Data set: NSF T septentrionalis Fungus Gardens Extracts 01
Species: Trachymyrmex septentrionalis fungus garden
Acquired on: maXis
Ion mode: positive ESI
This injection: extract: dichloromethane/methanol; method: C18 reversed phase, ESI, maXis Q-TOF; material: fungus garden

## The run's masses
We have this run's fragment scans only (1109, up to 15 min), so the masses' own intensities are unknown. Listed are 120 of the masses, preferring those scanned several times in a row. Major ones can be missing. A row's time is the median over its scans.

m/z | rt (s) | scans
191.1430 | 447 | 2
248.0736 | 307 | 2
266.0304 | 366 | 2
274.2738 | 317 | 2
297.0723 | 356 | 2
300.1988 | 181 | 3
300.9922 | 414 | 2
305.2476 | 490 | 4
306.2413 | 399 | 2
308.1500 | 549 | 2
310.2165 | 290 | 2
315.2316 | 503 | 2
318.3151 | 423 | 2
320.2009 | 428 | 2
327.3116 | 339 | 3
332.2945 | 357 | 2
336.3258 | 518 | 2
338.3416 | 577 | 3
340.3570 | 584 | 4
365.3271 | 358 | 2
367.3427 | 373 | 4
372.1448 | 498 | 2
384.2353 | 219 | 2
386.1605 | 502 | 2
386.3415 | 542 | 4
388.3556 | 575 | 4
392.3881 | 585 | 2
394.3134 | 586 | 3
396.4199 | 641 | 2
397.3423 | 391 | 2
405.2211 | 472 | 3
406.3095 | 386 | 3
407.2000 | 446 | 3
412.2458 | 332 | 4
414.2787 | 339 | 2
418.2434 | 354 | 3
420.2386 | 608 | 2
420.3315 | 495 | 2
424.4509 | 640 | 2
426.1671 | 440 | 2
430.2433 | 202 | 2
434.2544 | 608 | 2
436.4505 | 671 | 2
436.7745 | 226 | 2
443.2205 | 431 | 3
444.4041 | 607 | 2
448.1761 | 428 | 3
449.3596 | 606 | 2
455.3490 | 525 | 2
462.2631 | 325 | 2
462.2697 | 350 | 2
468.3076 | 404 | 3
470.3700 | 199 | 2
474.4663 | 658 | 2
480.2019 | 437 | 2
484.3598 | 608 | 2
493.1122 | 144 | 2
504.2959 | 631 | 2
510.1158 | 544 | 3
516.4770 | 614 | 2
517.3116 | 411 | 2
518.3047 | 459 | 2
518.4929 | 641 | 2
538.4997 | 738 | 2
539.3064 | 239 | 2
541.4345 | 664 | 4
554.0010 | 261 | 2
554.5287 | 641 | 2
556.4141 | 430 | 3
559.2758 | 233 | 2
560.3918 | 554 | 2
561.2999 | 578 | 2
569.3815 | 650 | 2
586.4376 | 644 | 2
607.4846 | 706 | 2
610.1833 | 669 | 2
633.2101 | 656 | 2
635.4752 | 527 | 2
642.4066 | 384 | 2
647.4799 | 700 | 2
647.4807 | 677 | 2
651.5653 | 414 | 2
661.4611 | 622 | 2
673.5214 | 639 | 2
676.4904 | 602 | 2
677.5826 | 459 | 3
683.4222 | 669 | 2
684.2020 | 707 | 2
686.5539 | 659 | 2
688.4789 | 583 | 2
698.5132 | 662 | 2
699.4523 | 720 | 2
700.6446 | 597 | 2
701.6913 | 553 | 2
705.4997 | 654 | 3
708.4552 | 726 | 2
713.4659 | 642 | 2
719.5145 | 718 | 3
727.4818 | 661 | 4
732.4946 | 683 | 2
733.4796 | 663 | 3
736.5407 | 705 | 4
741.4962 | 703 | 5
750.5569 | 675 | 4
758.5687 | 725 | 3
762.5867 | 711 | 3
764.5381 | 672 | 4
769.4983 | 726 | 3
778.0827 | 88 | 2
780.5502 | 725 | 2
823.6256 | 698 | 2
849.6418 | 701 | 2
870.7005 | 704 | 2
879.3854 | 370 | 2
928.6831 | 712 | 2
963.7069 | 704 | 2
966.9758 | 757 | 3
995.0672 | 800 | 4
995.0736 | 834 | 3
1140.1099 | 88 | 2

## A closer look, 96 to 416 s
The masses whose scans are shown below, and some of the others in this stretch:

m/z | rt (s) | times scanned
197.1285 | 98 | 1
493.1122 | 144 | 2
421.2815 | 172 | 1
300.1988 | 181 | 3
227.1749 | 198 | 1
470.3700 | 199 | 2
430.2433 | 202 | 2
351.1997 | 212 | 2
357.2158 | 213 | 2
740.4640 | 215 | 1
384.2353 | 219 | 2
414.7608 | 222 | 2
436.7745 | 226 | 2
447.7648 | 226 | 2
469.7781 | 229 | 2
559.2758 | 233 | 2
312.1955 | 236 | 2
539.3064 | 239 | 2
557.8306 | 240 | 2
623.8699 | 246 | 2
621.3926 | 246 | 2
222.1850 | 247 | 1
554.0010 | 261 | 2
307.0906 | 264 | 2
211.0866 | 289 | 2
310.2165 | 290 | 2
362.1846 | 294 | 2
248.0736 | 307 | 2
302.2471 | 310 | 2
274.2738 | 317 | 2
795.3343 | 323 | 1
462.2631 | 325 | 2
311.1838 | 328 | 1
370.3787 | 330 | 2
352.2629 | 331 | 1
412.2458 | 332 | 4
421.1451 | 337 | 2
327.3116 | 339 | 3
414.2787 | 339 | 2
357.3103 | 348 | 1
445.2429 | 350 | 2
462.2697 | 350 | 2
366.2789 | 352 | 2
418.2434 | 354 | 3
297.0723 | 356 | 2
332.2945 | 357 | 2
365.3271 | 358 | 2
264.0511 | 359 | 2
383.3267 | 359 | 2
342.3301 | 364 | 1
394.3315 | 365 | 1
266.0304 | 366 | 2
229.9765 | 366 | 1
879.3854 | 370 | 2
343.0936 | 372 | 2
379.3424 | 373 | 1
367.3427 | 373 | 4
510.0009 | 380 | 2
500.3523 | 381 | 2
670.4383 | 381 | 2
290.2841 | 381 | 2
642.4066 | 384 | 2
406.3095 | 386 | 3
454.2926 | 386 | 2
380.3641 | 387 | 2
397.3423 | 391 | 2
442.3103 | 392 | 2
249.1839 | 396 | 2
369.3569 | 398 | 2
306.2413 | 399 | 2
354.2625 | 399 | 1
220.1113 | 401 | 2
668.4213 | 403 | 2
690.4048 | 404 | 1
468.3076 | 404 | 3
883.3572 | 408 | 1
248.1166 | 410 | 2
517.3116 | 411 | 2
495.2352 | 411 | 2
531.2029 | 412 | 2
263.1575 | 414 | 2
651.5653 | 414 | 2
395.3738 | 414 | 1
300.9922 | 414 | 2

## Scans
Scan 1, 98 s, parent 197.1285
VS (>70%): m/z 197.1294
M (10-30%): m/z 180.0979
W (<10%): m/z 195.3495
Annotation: Composition C10H17N2O2+; not identified further. This scan alone may not settle the call.

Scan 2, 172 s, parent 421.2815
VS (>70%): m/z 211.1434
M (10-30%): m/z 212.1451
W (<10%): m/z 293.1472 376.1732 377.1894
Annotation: Best ion formula, uncertain: C22H37N4O4+.
Assigned peaks:
  211.1434 C11H19N2O2+

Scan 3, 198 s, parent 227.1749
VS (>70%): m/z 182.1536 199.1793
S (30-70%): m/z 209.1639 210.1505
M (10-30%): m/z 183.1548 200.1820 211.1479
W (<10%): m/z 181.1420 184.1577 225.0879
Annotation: Composition C12H23N2O2+; not identified further. This scan alone may not settle the call.

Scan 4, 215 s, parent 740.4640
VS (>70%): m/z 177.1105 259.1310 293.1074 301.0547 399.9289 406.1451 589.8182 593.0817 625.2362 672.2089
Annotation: Best ion formula, uncertain: C32H70NO17+. This scan alone may not settle the call. Some main peaks are unassigned, so the spectrum may be mixed.

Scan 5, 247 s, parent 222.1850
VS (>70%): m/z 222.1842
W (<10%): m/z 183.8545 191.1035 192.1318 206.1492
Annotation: Best ion formula, uncertain: C14H24NO+.

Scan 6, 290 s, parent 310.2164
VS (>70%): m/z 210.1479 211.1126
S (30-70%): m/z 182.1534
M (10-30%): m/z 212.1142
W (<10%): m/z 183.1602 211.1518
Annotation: Best ion formula, uncertain: C21H28NO+. This scan alone may not settle the call.

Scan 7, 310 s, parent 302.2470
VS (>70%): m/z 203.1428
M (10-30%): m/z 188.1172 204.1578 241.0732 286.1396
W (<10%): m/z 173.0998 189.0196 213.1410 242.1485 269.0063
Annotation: Best ion formula, uncertain: C20H32NO+.
Assigned peaks:
  203.1428 C14H19O+ (C6H13N lost)

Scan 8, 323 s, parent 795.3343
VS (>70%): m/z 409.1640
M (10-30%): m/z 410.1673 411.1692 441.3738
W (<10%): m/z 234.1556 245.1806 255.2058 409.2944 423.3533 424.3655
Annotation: Best ion formula, uncertain: C44H52NaO12+. Another ion of the same compound would help confirm this.
Assigned peaks:
  409.1640 C24H25O6+
  409.2944 C24H41O5+

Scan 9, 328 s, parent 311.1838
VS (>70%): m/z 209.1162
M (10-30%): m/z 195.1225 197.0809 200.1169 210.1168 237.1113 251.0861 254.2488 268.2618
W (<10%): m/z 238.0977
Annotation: Ion C17H27O5+, likely [M+H]+ of C17H26O5; structure open. This scan alone may not settle the call.
Assigned peaks:
  195.1225 C8H19O5+
  197.0809 C10H13O4+
  209.1162 C12H17O3+
  237.1113 C13H17O4+ (C4H10O lost)

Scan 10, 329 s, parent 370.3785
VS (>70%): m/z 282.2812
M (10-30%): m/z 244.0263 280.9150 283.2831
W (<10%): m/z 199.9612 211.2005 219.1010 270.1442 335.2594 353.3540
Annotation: Best ion formula, uncertain: C22H48N3O+. This scan alone may not settle the call.

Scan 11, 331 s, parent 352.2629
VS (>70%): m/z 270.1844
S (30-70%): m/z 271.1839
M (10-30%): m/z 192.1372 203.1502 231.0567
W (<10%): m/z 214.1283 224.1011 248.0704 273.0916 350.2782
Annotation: Best ion formula, uncertain: C24H34NO+.
Assigned peaks:
  192.1372 C12H18NO+
  270.1844 C18H24NO+ (C6H10 lost)

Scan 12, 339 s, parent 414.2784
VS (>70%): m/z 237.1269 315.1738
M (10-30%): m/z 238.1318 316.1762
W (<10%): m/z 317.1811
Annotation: Ranked ion formulas (unconfirmed): C21H40N3O3S+, score 0.15.

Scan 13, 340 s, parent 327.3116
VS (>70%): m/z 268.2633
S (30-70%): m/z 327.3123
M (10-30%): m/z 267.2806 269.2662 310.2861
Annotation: Mass differences fit NH3 to 310.2861. Ranked ion formulas (unconfirmed): C18H39N4O+, score 0.83. If right, neutral C18H38N4O, [M+H]+. If C18H39N4O+: assigned product ions: 310.2861 C18H36N3O+, 268.2633 C17H34NO+.

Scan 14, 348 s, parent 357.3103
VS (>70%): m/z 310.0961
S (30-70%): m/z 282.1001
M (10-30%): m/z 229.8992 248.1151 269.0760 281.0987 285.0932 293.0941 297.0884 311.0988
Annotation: Composition C20H41N2O3+; not identified further. This scan alone may not settle the call. Some main peaks are unassigned, so the spectrum may be mixed.

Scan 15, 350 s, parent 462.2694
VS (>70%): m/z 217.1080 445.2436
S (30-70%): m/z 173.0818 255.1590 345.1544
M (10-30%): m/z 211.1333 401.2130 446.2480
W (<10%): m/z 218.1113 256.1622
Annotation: Mass differences fit NH3 to 445.2436.

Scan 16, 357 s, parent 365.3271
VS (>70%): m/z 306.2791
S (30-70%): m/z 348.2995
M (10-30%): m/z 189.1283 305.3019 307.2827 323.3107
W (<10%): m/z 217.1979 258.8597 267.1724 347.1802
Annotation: Mass differences fit NH3 to 348.2995. Ranked ion formulas (unconfirmed): C21H41N4O+, score 0.73. If right, neutral C21H40N4O, [M+H]+. If C21H41N4O+: assigned product ions: 348.2995 C21H38N3O+, 306.2791 C20H36NO+.

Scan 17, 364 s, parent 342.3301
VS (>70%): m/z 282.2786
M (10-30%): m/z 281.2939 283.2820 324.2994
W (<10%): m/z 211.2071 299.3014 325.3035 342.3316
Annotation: [M+H]+ of C19H40N4O; a weak lead is N-[6-(diaminomethylideneamino)hexyl]dodecanamide, CCCCCCCCCCCC(=O)NCCCCCCN=C(N)N or something close to it. The selected precursor is its M+1 isotope peak.

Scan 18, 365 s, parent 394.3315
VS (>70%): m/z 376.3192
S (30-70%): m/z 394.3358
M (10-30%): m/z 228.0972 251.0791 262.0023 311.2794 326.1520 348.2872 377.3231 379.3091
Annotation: Best ion formula, uncertain: C24H44NO3+.

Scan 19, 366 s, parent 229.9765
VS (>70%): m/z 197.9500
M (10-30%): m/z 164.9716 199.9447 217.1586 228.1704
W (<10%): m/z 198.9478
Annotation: Likely inorganic or metal-containing ion.

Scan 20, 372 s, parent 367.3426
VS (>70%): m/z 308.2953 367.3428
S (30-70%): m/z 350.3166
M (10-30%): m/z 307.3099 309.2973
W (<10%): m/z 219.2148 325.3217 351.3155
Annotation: Mass differences fit NH3 to 350.3166. Ranked ion formulas (unconfirmed): C21H43N4O+, score 0.89. If right, neutral C21H42N4O, [M+H]+. If C21H43N4O+: fragment formulas: 350.3166 C21H40N3O+, 325.3217 C20H41N2O+, 308.2953 C20H38NO+, 307.3099 C20H39N2+.

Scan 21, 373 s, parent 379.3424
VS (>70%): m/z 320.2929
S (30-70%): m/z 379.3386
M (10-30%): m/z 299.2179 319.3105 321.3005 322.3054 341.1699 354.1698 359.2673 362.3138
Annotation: Ranked ion formulas (unconfirmed): C22H43N4O+, score 0.38.

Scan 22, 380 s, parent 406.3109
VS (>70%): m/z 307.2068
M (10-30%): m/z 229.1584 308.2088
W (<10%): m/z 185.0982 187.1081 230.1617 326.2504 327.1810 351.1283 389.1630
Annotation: Ranked ion formulas (unconfirmed): C28H40NO+, score 0.14.

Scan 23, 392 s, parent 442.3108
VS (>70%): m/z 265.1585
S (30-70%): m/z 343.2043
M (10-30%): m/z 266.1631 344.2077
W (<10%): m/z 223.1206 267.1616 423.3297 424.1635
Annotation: Best ion formula, uncertain: C31H40NO+.
Assigned peaks:
  265.1585 C19H21O+
  343.2043 C25H27O+ (C6H13N lost)

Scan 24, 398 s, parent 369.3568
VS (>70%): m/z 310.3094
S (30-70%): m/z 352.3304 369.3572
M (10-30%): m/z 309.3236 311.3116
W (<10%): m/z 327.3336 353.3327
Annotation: Mass differences fit NH3 to 352.3304. Ranked ion formulas (unconfirmed): C21H45N4O+, score 0.60. If right, neutral C21H44N4O, [M+H]+. If C21H45N4O+: fragments: 352.3304 C21H42N3O+, 310.3094 C20H40NO+. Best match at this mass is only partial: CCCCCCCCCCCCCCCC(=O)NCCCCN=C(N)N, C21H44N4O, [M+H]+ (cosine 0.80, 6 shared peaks).

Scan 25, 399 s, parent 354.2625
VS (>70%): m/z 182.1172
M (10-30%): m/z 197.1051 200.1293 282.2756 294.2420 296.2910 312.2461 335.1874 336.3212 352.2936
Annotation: Best ion formula, uncertain: C20H36NO4+.

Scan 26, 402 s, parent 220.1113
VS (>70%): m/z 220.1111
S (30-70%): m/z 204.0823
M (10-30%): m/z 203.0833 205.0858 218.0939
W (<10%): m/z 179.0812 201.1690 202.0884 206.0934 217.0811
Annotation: Composition C16H14N+; not identified further. This scan alone may not settle the call.

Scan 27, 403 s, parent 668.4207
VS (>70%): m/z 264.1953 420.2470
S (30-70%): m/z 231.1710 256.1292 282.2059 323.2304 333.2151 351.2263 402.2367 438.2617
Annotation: [M+H]+ of C33H57N5O9; a weak lead is Stephensiolide F, CCCCCCC=CCCCC(=O)NC1C(=O)NC(CO)C(=O)NC(CO)C(=O)NC(C(C)C)C(=O)NC(C(C)CC)C(=O)OC1C or something close to it. Likely class: Peptidomimetics.
Possible structures for C33H57N5O9 [M+H]+ (probability):
  Stephensiolide F, CCCCCCC=CCCCC(=O)NC1C(=O)NC(CO)C(=O)NC(CO)C(=O)NC(C(C)C)C(=O)NC(C(C)CC)C(=O)OC1C, p=0.27
  none of these, p=0.73
Assigned peaks:
  231.1710 C11H23N2O3+
  256.1292 C11H18N3O4+
  264.1953 C16H26NO2+
  282.2059 C16H28NO3+
  402.2367 C22H32N3O4+
  438.2617 C24H38O7+•

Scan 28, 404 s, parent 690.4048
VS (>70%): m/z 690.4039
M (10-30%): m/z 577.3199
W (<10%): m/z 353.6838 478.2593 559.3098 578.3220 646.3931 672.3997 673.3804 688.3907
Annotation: Comes out with scan 27, and the two masses fit one molecule, C33H57N5O9, as [M+H]+ there and [M+Na]+ here. The ion is then C33H57N5NaO9+.
Possible structures for C33H57N5O9 [M+Na]+ (probability):
  Stephensiolide F, CCCCCCC=CCCCC(=O)NC1C(=O)NC(CO)C(=O)NC(CO)C(=O)NC(C(C)C)C(=O)NC(C(C)CC)C(=O)OC1C, p=0.20
  none of these, p=0.80
Assigned peaks:
  559.3098 C27H44N4NaO7+
  646.3931 C32H55N4NaO8+•
  673.3804 C33H54N4NaO9+ (NH3 lost)
  690.4039 C33H57N5NaO9+ precursor

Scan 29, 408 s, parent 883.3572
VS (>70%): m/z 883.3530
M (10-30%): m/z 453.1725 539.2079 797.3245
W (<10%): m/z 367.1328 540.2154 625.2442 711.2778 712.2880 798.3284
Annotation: Best ion formula, uncertain: C40H60NaO20+.
Assigned peaks:
  367.1328 C25H19O3+
  453.1725 C20H30NaO10+
  539.2079 C24H36NaO12+
  540.2154 C24H37NaO12+•
  625.2442 C28H42NaO14+
  712.2880 C32H49NaO16+•
  797.3245 C38H53O18+
  883.3530 C40H60NaO20+ precursor

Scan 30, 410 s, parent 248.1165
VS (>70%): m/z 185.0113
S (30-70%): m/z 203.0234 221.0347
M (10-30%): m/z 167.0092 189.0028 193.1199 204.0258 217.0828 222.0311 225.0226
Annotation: Best ion formula, uncertain: C10H19ClN3O2+. This scan alone may not settle the call. Some main peaks are unassigned, so the spectrum may be mixed.

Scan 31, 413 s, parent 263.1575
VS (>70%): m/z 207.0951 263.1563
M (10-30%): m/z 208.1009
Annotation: Best ion formula, uncertain: C15H23N2S+.
Assigned peaks:
  207.0951 C11H15N2S+ (C4H8 lost)
  263.1563 C15H23N2S+ precursor

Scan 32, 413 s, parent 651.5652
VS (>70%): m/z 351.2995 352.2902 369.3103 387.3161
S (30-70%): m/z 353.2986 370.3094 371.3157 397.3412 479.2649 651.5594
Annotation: Composition C39H75N2O5+; not identified further. This scan alone may not settle the call.

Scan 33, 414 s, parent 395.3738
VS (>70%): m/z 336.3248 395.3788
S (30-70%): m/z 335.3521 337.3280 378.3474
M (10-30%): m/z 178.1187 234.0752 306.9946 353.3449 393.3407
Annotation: Mass differences fit NH3 to 378.3474, C2H4O2 to 335.3521.

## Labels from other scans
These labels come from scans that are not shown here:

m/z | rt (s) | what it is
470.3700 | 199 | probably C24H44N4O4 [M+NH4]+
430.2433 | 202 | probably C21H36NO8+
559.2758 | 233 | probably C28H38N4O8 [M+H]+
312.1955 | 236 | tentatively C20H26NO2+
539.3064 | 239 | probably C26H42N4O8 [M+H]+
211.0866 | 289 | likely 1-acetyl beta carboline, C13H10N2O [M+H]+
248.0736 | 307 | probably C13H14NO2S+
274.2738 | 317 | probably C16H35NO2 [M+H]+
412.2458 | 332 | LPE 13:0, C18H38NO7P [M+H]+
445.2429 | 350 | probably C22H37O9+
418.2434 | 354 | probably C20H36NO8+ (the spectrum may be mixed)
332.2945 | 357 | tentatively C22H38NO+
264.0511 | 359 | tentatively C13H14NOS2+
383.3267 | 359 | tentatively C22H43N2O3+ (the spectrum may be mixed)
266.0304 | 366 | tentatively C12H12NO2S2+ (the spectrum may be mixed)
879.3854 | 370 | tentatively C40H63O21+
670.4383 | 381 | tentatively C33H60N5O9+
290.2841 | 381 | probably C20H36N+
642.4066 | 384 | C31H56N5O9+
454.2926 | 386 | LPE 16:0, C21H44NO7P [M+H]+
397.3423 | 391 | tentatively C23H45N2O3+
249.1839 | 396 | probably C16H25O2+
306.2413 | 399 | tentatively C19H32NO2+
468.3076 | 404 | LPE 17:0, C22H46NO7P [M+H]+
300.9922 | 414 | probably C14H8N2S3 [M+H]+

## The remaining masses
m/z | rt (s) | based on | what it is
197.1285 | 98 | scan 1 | probably C10H17N2O2+
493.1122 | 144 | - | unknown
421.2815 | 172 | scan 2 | tentatively C22H37N4O4+
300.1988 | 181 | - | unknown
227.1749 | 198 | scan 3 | probably C12H23N2O2+
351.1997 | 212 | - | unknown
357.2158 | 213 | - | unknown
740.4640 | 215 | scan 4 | tentatively C32H70NO17+ (the spectrum may be mixed)
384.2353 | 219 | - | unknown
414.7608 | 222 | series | likely an ethoxylated polymer, one of a series 44.026 Da apart in neutral mass
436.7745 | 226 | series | likely an ethoxylated polymer, one of a series 44.026 Da apart in neutral mass
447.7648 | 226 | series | likely an ethoxylated polymer, one of a series 44.026 Da apart in neutral mass
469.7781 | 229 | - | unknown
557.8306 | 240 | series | likely an ethoxylated polymer, one of a series 44.026 Da apart in neutral mass
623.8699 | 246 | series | likely an ethoxylated polymer, one of a series 44.026 Da apart in neutral mass
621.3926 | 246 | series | likely an ethoxylated polymer, one of a series 44.026 Da apart in neutral mass
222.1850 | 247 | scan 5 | tentatively C14H24NO+
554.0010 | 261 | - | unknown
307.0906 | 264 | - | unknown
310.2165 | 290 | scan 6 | tentatively C21H28NO+
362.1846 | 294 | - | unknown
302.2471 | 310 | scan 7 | tentatively C20H32NO+
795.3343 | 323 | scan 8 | tentatively C44H52NaO12+
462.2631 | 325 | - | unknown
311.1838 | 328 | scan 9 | probably C17H26O5 [M+H]+
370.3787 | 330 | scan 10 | tentatively C22H48N3O+
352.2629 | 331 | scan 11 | tentatively C24H34NO+
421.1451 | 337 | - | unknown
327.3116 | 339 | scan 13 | unknown
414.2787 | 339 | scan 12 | unknown
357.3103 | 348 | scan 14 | probably C20H41N2O3+ (the spectrum may be mixed)
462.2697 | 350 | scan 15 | unknown
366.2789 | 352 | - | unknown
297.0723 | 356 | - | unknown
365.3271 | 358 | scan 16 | unknown
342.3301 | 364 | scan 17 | perhaps an isotope peak of C19H41N4O+
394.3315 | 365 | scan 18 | tentatively C24H44NO3+
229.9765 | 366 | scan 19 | probably an inorganic or metal-containing ion
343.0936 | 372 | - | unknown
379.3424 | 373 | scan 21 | unknown
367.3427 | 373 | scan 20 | unknown
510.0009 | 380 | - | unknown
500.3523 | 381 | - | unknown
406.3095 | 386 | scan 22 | unknown
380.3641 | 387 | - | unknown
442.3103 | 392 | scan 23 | tentatively C31H40NO+
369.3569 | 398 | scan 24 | unknown
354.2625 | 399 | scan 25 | tentatively C20H36NO4+
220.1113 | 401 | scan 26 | probably C16H14N+
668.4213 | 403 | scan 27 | tentatively Stephensiolide F or an isomer, C33H57N5O9 [M+H]+
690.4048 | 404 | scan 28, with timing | probably [M+Na]+ of the molecule that gives 668.4213 (tentatively Stephensiolide F or an isomer)
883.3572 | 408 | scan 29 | tentatively C40H60NaO20+
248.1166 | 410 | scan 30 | tentatively C10H19ClN3O2+ (the spectrum may be mixed)
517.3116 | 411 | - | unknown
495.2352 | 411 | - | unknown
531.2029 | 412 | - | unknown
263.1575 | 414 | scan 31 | tentatively C15H23N2S+
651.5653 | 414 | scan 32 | probably C39H75N2O5+
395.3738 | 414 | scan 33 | unknown

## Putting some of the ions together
- At 403 s, 2 masses probably come from one molecule, tentatively Stephensiolide F or an isomer (C33H57N5O9): 668.4213 [M+H]+ and 690.4048 [M+Na]+.